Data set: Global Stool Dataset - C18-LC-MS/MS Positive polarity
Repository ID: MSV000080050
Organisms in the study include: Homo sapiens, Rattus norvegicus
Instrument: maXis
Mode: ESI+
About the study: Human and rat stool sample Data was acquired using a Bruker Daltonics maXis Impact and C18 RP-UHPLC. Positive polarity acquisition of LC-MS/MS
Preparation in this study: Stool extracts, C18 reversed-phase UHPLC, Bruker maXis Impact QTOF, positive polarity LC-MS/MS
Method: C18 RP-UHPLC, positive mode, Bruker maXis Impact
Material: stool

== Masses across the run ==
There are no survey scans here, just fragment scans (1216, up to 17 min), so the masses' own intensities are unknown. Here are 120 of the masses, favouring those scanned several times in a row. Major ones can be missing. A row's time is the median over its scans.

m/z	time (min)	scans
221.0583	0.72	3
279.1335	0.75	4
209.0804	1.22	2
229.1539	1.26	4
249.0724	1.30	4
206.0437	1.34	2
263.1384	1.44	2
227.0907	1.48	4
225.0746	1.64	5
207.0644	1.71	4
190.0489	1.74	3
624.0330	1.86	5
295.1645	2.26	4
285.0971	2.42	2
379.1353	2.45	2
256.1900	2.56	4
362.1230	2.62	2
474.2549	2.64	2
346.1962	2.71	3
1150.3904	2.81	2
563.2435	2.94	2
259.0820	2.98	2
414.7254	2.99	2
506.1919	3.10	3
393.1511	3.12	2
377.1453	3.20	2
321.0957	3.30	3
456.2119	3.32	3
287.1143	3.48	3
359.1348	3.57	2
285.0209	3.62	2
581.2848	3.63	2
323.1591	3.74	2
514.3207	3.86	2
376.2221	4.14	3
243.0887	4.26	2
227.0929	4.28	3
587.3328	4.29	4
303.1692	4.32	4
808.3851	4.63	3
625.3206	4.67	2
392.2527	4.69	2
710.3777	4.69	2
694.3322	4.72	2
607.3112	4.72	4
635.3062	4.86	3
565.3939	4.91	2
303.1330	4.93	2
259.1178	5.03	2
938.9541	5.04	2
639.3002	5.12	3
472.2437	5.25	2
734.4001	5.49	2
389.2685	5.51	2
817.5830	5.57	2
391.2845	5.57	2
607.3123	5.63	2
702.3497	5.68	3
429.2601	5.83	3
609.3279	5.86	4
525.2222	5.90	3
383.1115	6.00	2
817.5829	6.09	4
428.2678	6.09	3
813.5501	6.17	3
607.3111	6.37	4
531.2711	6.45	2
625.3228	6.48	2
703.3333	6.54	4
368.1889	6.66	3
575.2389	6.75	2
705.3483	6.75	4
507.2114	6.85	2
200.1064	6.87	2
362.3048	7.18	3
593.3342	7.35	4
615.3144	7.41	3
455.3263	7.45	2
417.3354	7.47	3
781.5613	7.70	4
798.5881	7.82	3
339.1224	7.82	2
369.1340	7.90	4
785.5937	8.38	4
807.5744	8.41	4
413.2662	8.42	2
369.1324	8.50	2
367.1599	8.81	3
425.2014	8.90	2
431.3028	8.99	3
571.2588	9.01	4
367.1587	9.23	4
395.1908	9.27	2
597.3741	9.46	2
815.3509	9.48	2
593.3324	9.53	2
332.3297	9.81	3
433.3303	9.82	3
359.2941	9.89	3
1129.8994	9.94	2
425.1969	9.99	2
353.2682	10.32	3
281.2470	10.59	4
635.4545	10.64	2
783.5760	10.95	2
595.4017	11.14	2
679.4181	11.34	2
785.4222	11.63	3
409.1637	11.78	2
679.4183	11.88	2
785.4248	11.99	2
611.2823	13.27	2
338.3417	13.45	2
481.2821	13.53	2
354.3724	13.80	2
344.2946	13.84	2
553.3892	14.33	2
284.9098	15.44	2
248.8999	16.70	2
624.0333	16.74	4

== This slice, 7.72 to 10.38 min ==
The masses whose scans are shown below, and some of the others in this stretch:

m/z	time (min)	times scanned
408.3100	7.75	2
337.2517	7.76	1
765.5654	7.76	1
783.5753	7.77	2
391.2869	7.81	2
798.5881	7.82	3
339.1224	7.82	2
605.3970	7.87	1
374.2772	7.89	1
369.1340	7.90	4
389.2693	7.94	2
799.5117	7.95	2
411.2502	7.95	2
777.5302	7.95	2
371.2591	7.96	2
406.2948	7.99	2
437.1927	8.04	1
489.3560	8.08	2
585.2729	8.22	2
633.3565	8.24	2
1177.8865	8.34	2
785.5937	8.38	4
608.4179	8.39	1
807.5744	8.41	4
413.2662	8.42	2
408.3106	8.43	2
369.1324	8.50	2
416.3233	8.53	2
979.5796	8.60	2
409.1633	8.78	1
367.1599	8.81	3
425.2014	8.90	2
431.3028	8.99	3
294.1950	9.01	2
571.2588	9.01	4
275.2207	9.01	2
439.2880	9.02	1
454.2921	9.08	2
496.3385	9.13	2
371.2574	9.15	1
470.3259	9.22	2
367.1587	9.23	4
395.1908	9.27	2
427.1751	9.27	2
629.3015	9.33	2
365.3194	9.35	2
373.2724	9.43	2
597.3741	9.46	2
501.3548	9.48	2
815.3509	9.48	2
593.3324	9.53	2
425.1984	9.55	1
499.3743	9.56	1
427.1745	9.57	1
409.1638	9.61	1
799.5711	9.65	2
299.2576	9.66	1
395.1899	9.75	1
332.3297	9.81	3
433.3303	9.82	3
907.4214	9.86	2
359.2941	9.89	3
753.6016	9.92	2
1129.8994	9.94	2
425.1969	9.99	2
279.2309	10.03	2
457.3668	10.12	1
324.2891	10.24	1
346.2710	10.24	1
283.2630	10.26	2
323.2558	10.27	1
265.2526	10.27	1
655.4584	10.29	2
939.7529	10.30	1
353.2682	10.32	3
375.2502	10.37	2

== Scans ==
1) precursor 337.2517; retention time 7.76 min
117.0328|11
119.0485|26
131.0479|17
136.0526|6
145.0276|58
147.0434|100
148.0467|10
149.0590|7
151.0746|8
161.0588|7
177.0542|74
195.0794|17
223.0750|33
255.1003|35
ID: Best ion formula, uncertain: C24H33O+. May be an in-source fragment. Some main peaks are unassigned, so the spectrum may be mixed.

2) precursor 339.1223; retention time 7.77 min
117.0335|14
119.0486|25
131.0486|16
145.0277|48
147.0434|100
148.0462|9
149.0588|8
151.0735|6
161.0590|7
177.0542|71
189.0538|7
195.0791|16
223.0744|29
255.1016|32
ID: Demethoxycurcumin, C20H18O5, [M+H]+, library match (level 2). SMILES COc1cc(C=CC(=O)CC(=O)C=Cc2ccc(O)cc2)ccc1O A positional isomer or stereoisomer could give the same spectrum.
Assigned peaks: 255.1016 C16H15O3+ (C4H4O2 lost); 223.0744 C15H11O2+; 195.0791 C14H11O+; 189.0538 C11H9O3+; 177.0542 C10H9O3+ feruloyl acylium; 161.0590 C10H9O2+ from *CC(=O)C=Cc1ccc(O)cc1; 149.0588 C9H9O2+; 147.0434 C9H7O2+ coumaroyl acylium; 145.0277 C9H5O2+; 131.0486 C9H7O+; 119.0486 C8H7O+ from *C=Cc1ccc(O)cc1; 117.0335 C8H5O+

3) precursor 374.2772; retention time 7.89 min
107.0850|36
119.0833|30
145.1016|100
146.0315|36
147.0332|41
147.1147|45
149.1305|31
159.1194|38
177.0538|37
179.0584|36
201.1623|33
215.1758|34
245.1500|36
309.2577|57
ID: By mass alone: 107.0850 C8H11+. No confident formula. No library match.

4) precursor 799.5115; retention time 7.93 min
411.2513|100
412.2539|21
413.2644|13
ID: The ion is C48H72NaO8+.
Assigned peaks: 413.2644 C24H38NaO4+; 411.2513 C26H35O4+

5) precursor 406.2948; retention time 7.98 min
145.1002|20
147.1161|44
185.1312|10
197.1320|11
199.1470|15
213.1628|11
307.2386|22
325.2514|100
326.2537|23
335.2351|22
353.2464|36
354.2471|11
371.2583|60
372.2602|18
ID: Ion C24H40NO4+, likely [M+NH4]+ of C24H36O4; structure open. Class: Steroids and steroid derivatives.
Assigned peaks: 353.2464 C24H33O2+ (2 H2O + NH3 lost); 335.2351 C24H31O+; 325.2514 C23H33O+; 213.1628 C16H21+; 199.1470 C15H19+; 197.1320 C15H17+; 185.1312 C14H17+; 147.1161 C11H15+; 145.1002 C11H13+
Structure candidates for C24H36O4 [M+NH4]+, most likely first: 3,12-Diketocholanic acid, CC(CCC(=O)O)C1CCC2C3CCC4CC(=O)CCC4(C)C3CC(=O)C12C (0.45); 3,7-Diketocholanic acid, CC(CCC(=O)O)C1CCC2C3C(=O)CC4CC(=O)CCC4(C)C3CCC12C (0.07); not listed (0.48)

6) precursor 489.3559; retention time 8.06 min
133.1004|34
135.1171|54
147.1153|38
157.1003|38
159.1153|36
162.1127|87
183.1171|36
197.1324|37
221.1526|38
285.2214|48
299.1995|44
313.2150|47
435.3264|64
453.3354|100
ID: The ion is C30H49O5+.
Assigned peaks: 453.3354 C30H45O3+ (2 H2O lost); 313.2150 C21H29O2+; 299.1995 C20H27O2+; 221.1526 C14H21O2+; 197.1324 C15H17+; 159.1153 C12H15+; 157.1003 C12H13+; 147.1153 C11H15+; 135.1171 C10H15+; 133.1004 C10H13+

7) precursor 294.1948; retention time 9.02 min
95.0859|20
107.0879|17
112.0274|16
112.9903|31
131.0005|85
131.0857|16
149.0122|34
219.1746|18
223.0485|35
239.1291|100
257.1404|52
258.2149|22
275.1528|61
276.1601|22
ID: By mass alone: 131.0857 C10H11+. No confident formula. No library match.

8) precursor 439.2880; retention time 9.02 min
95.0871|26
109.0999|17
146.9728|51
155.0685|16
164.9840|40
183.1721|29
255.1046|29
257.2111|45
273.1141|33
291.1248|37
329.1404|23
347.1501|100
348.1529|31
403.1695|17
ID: By mass alone: 109.0999 C8H13+. No confident formula. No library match.

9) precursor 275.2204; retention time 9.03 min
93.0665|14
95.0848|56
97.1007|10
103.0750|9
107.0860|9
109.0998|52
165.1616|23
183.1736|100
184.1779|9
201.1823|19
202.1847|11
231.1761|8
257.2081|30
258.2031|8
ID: Precursor loses H2O to 257.2081. By mass alone: 103.0750 C5H11O2+, 97.1007 C7H13+. No confident formula. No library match.

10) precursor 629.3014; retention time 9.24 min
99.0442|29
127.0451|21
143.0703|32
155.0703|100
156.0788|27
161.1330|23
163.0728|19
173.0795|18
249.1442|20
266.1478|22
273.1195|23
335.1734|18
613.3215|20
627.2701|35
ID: By mass alone: 155.0703 C8H11O3+, 143.0703 C7H11O3+, 99.0442 C5H7O2+. No confident formula. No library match.

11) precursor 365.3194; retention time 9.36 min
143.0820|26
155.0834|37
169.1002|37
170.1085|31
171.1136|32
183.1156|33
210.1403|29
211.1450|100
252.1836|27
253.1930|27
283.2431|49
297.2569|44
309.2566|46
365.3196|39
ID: Precursor loses C4H8 to 309.2566, C5H8 to 297.2569. By mass alone: 169.1002 C13H13+. No confident formula. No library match.

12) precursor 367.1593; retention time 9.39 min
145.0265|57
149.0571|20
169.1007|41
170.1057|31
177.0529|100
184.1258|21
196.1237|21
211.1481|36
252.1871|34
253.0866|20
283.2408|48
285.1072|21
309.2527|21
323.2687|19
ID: No confident formula. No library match.

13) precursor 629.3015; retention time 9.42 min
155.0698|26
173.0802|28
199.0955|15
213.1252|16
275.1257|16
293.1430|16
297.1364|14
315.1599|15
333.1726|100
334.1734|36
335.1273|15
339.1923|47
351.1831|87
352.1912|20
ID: By mass alone: 155.0698 C8H11O3+. No confident formula. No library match.

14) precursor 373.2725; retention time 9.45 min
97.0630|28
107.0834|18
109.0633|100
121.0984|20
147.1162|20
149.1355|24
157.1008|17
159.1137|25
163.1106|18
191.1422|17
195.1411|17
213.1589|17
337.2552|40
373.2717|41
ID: The ion is C24H37O3+. Some main peaks are unassigned, so the spectrum may be mixed.

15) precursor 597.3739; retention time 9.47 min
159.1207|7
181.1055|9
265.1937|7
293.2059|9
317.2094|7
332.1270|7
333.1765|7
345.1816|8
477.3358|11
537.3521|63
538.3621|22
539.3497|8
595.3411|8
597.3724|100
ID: Best ion formula, uncertain: C34H54NaO7+.
Assigned peaks: 597.3724 C34H54NaO7+ precursor; 537.3521 C32H50NaO5+ (C2H4O2 lost); 477.3358 C32H45O3+; 317.2094 C20H29O3+; 293.2059 C16H30NaO3+; 265.1937 C20H25+; 181.1055 C7H17O5+

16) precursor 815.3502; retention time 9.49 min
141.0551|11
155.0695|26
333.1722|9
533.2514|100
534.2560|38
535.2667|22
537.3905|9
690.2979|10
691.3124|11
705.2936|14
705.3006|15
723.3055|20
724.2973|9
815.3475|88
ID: By mass alone: 155.0695 C8H11O3+. No confident formula. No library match.

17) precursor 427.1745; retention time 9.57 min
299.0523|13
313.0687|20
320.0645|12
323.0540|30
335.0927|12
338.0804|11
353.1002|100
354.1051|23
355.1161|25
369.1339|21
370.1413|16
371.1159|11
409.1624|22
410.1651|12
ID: Ion C24H27O7+, likely [M+H]+ of C24H26O7; structure open. Class: Benzopyrans. This scan alone may not settle the call.
Assigned peaks: 409.1624 C24H25O6+ (H2O lost); 355.1161 C20H19O6+ (C4H8O lost); 353.1002 C20H17O6+ (C4H10O lost); 313.0687 C17H13O6+; 299.0523 C16H11O6+
Structure candidates for C24H26O7 [M+H]+, most likely first: COc1c(O)cc2oc3cc(O)c(C=CC(C)(C)O)c(O)c3c(=O)c2c1CC=C(C)C (0.08); C=CC(C)(C)c1c(OC)cc(O)c2c(=O)c3c(CC(O)C(=C)C)c(O)c(O)cc3oc12 (0.03); COc1c(O)cc2oc3cc4c(c(O)c3c(=O)c2c1CC=C(C)C)CC(O)C(C)(C)O4 (0.03); not listed (0.86)

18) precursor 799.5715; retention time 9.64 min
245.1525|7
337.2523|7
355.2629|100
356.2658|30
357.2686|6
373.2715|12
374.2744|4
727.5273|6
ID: [M+H]+ of C48H78O9; a weak lead is CC(CCC(=O)OC1CCC2(C)C(C1)CC(O)C1C2CC(O)C2(C)C(C(C)CCC(=O)O)CCC12)C1CCC2C3C(O)CC4CC(O)CCC4(C)C3CC(O)C12C or something close to it.
Assigned peaks: 727.5273 C48H71O5+; 373.2715 C24H37O3+; 355.2629 C24H35O2+; 337.2523 C24H33O+; 245.1525 C16H21O2+
Structure candidates for C48H78O9 [M+H]+, most likely first: CC(CCC(=O)OC1CCC2(C)C(C1)CC(O)C1C2CC(O)C2(C)C(C(C)CCC(=O)O)CCC12)C1CCC2C3C(O)CC4CC(O)CCC4(C)C3CC(O)C12C (0.21); CC(CCC(=O)OC(=O)CCC(C)C1CCC2C3C(O)CC4CC(O)CCC4(C)C3CC(O)C12C)C1CCC2C3C(O)CC4CC(O)CCC4(C)C3CC(O)C12C (0.21); not listed (0.58)

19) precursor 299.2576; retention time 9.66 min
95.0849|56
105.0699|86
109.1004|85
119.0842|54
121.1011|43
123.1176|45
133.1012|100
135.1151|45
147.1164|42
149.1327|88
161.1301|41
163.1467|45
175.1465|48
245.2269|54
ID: The ion is C18H35O3+.
Assigned peaks: 163.1467 C12H19+; 149.1327 C11H17+; 147.1164 C11H15+; 133.1012 C10H13+; 121.1011 C9H13+; 119.0842 C9H11+; 109.1004 C8H13+; 105.0699 C8H9+; 95.0849 C7H11+

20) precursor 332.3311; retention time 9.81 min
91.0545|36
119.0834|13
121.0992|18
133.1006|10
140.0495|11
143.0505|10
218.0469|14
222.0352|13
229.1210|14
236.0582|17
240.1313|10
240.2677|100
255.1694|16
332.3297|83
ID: [M]+ of C23H42N; a weak lead is Benzyl-dimethyl-tetradecylammonium, CCCCCCCCCCCCCC[N+](C)(C)Cc1ccccc1 or something close to it.
Assigned peaks: 332.3297 C23H42N+ precursor; 240.2677 C16H34N+ (C7H8 lost); 133.1006 C10H13+; 91.0545 C7H7+

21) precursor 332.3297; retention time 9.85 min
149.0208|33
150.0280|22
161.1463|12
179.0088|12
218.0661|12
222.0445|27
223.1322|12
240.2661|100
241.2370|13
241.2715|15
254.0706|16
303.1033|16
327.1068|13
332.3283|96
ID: Best ion formula, uncertain: C23H42N+. Some main peaks are unassigned, so the spectrum may be mixed.

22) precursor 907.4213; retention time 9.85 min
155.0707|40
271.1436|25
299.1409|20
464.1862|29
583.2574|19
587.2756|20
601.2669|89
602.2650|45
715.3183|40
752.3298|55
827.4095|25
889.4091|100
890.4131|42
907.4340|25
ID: Precursor loses H2O to 889.4091. No confident formula. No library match.

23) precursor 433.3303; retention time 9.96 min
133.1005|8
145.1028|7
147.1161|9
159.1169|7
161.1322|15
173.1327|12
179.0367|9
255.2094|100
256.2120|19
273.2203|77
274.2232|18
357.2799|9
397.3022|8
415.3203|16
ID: [M+H]+ of C27H44O4; a weak lead is Gitogenin, CC1CCC2(OC1)OC1CC3C4CCC5CC(O)C(O)CC5(C)C4CCC3(C)C1C2C or something close to it. This scan alone may not settle the call.
Assigned peaks: 415.3203 C27H43O3+ (H2O lost); 273.2203 C19H29O+; 255.2094 C19H27+; 161.1322 C12H17+; 159.1169 C12H15+; 147.1161 C11H15+; 133.1005 C10H13+
Structure candidates for C27H44O4 [M+H]+, most likely first: Gitogenin, CC1CCC2(OC1)OC1CC3C4CCC5CC(O)C(O)CC5(C)C4CCC3(C)C1C2C (0.35); Rockogenin, CC1CCC2(OC1)OC1CC3C4CCC5CC(O)CCC5(C)C4CC(O)C3(C)C1C2C (0.06); Chlorogenin, CC1CCC2(OC1)OC1CC3C4CC(O)C5CC(O)CCC5(C)C4CCC3(C)C1C2C (0.05); 5beta-spirostan-1beta,3alpha-diol, CC1CCC2(OC1)OC1CC3C4CCC5CC(O)CC(O)C5(C)C4CCC3(C)C1C2C (0.04); not listed (0.50)

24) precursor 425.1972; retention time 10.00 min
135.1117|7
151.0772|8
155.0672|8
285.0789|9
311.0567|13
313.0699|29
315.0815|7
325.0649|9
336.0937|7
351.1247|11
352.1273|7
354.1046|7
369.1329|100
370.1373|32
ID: Ion C25H29O6+, likely [M+H]+ of C25H28O6; structure open. Class: Benzopyrans.
Assigned peaks: 369.1329 C21H21O6+ (C4H8 lost); 313.0699 C17H13O6+

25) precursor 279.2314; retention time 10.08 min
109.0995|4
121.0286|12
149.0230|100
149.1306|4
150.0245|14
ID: Best ion formula, uncertain: C18H31O2+. Another ion of the same compound would help confirm this. Some main peaks are unassigned, so the spectrum may be mixed.

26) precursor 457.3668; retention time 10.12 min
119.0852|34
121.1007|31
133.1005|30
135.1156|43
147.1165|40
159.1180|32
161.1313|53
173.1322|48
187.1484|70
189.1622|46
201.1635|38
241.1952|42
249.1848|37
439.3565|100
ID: The ion is C30H49O3+.
Assigned peaks: 439.3565 C30H47O2+ (H2O lost); 249.1848 C16H25O2+; 201.1635 C15H21+; 189.1622 C14H21+; 173.1322 C13H17+; 161.1313 C12H17+; 147.1165 C11H15+; 135.1156 C10H15+; 133.1005 C10H13+; 121.1007 C9H13+; 119.0852 C9H11+

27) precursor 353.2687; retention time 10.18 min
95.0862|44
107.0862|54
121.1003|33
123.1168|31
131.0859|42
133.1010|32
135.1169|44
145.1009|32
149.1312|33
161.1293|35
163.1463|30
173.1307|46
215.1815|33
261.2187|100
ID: The ion is C21H37O4+.

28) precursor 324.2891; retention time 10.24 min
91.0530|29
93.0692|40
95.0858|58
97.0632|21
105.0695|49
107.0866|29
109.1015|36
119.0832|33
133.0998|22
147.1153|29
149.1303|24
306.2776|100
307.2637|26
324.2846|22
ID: The ion is C20H38NO2+.
Assigned peaks: 324.2846 C20H38NO2+ precursor; 306.2776 C20H36NO+ (H2O lost); 147.1153 C11H15+; 133.0998 C10H13+; 109.1015 C8H13+; 105.0695 C8H9+; 95.0858 C7H11+; 93.0692 C7H9+; 91.0530 C7H7+

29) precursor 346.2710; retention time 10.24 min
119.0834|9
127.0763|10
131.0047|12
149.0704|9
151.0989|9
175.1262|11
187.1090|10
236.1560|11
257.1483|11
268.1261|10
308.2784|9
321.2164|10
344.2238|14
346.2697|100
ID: The ion is C20H37NNaO2+. Another ion of the same compound would help confirm this.

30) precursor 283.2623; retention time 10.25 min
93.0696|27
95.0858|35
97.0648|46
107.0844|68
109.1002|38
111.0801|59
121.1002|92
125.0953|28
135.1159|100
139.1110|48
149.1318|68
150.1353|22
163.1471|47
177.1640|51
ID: Ion C18H35O2+, likely [M+H]+ of C18H34O2; structure open.
Assigned peaks: 149.1318 C11H17+; 139.1110 C9H15O+; 135.1159 C10H15+; 125.0953 C8H13O+; 121.1002 C9H13+; 111.0801 C7H11O+; 109.1002 C8H13+; 107.0844 C8H11+; 97.0648 C6H9O+; 95.0858 C7H11+; 93.0696 C7H9+

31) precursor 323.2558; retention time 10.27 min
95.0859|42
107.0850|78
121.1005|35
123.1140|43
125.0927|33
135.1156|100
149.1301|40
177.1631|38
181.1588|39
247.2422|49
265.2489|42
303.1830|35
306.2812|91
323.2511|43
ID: The ion is C20H35O3+. This scan alone may not settle the call. Some main peaks are unassigned, so the spectrum may be mixed.

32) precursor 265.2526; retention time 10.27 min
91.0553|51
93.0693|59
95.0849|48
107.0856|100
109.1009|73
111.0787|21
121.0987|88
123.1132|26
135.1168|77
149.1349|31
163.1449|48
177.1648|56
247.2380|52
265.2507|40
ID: Comes out with scan 30, and together they fit one molecule, C18H34O2, as [M+H]+ there and [M+H-H2O]+ here. The ion is then C18H33O+.

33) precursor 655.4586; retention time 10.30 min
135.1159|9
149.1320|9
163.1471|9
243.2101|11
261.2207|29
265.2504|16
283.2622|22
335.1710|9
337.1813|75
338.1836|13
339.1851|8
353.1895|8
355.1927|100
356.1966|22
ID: By mass alone: 163.1471 C12H19+, 149.1320 C11H17+, 135.1159 C10H15+. No confident formula. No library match.

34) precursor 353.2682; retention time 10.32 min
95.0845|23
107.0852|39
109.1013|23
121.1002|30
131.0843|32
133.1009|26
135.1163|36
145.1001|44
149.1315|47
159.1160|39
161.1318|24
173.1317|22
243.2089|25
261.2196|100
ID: Probably MG 18:3, C21H36O4, as [M+H]+.
Assigned peaks: 261.2196 C18H29O+ (C3H8O3 lost); 243.2089 C18H27+; 173.1317 C13H17+; 161.1318 C12H17+; 159.1160 C12H15+; 149.1315 C11H17+; 145.1001 C11H13+; 135.1163 C10H15+; 133.1009 C10H13+; 131.0843 C10H11+; 121.1002 C9H13+; 109.1013 C8H13+; 107.0852 C8H11+; 95.0845 C7H11+

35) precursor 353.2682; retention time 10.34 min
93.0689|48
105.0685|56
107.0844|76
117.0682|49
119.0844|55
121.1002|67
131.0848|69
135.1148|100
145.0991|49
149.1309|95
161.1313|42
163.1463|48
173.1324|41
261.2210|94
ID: The ion is C21H37O4+.
Assigned peaks: 261.2210 C18H29O+ (C3H8O3 lost); 173.1324 C13H17+; 161.1313 C12H17+; 149.1309 C11H17+; 131.0848 C10H11+; 121.1002 C9H13+; 119.0844 C9H11+; 107.0844 C8H11+; 105.0685 C8H9+; 93.0689 C7H9+

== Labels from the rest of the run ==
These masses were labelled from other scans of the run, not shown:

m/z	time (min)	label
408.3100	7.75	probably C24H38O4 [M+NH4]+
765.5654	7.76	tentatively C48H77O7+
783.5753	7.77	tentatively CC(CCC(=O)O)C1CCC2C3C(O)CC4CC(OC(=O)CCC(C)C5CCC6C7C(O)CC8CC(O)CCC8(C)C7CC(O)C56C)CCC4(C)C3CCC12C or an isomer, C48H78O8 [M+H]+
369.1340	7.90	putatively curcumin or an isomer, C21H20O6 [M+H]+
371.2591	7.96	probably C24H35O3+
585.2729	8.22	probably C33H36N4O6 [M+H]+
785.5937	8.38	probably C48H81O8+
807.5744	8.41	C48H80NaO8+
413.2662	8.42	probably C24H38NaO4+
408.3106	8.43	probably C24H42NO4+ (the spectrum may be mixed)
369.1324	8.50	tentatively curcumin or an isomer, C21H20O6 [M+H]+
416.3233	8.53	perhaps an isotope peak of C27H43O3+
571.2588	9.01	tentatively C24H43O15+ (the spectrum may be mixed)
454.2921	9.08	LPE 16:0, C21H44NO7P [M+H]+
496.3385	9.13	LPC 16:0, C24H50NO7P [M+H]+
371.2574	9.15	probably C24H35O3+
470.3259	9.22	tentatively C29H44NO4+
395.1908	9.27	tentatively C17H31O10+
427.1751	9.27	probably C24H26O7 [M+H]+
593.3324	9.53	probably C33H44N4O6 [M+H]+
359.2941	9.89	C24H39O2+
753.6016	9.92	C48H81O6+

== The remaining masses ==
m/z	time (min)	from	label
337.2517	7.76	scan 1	tentatively C24H33O+ (the spectrum may be mixed)
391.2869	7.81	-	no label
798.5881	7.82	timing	probably [2M+NH4]+ of the molecule that gives 408.3100 (C24H38O4)
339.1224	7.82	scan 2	putatively Demethoxycurcumin, C20H18O5 [M+H]+
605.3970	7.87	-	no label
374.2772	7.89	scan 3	no label
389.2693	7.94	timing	probably [M+H]+ of the molecule that gives 406.2948 (C24H36O4)
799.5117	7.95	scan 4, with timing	probably [2M+Na]+ of the molecule that gives 406.2948 (C24H36O4)
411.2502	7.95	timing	probably [M+Na]+ of the molecule that gives 406.2948 (C24H36O4)
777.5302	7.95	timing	probably [2M+H]+ of the molecule that gives 406.2948 (C24H36O4)
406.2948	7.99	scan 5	probably C24H36O4 [M+NH4]+
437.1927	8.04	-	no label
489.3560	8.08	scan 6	C30H49O5+
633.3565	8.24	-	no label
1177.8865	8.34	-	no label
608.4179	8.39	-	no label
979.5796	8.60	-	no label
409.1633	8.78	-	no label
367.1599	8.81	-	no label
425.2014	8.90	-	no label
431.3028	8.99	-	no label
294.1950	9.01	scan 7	no label
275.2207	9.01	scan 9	no label
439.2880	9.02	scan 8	no label
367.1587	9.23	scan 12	no label
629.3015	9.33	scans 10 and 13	no label
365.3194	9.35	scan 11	no label
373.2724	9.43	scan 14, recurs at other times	probably C24H37O3+ (the spectrum may be mixed) (perhaps background, or a peak's tail)
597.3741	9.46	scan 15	tentatively C34H54NaO7+
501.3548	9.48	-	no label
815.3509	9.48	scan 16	no label
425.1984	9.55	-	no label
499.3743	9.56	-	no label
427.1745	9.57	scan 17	probably C24H26O7 [M+H]+
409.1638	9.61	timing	probably [M+H-H2O]+ of the molecule that gives 427.1745 (C24H26O7)
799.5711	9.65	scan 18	tentatively CC(CCC(=O)OC1CCC2(C)C(C1)CC(O)C1C2CC(O)C2(C)C(C(C)CCC(=O)O)CCC12)C1CCC2C3C(O)CC4CC(O)CCC4(C)C3CC(O)C12C or an isomer, C48H78O9 [M+H]+
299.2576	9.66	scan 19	C18H35O3+
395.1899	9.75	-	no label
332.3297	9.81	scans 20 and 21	tentatively Benzyl-dimethyl-tetradecylammonium or an isomer, C23H42N [M]+, usually a lab contaminant
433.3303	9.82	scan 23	tentatively Gitogenin or an isomer, C27H44O4 [M+H]+
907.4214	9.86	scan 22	no label
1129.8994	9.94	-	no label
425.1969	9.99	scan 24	probably C25H28O6 [M+H]+
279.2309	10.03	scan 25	tentatively C18H31O2+ (the spectrum may be mixed)
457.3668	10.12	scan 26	C30H49O3+
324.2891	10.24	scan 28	C20H38NO2+
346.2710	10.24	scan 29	probably C20H37NNaO2+
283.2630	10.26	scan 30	probably C18H34O2 [M+H]+
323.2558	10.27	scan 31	probably C20H35O3+ (the spectrum may be mixed)
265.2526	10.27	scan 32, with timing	probably [M+H-H2O]+ of the molecule that gives 283.2630 (C18H34O2)
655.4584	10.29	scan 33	no label
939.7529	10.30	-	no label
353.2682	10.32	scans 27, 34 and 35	likely MG 18:3, C21H36O4 [M+H]+
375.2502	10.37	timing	probably [M+Na]+ of the molecule that gives 353.2682 (likely MG 18:3)

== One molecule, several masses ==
- At 7.75 min, 2 masses probably come from one molecule, C24H38O4: 408.3100 [M+NH4]+ and 798.5881 [2M+NH4]+.
- At 7.99 min, 5 masses probably come from one molecule, C24H36O4: 406.2948 [M+NH4]+, 389.2693 [M+H]+, 411.2502 [M+Na]+, 777.5302 [2M+H]+ and 799.5117 [2M+Na]+.
- At 9.57 min, 2 masses probably come from one molecule, C24H26O7: 427.1745 [M+H]+ and 409.1638 [M+H-H2O]+.
- At 10.26 min, 2 masses probably come from one molecule, C18H34O2: 283.2630 [M+H]+ and 265.2526 [M+H-H2O]+.
- At 10.32 min, 2 masses probably come from one molecule, likely MG 18:3 (C21H36O4): 353.2682 [M+H]+ and 375.2502 [M+Na]+.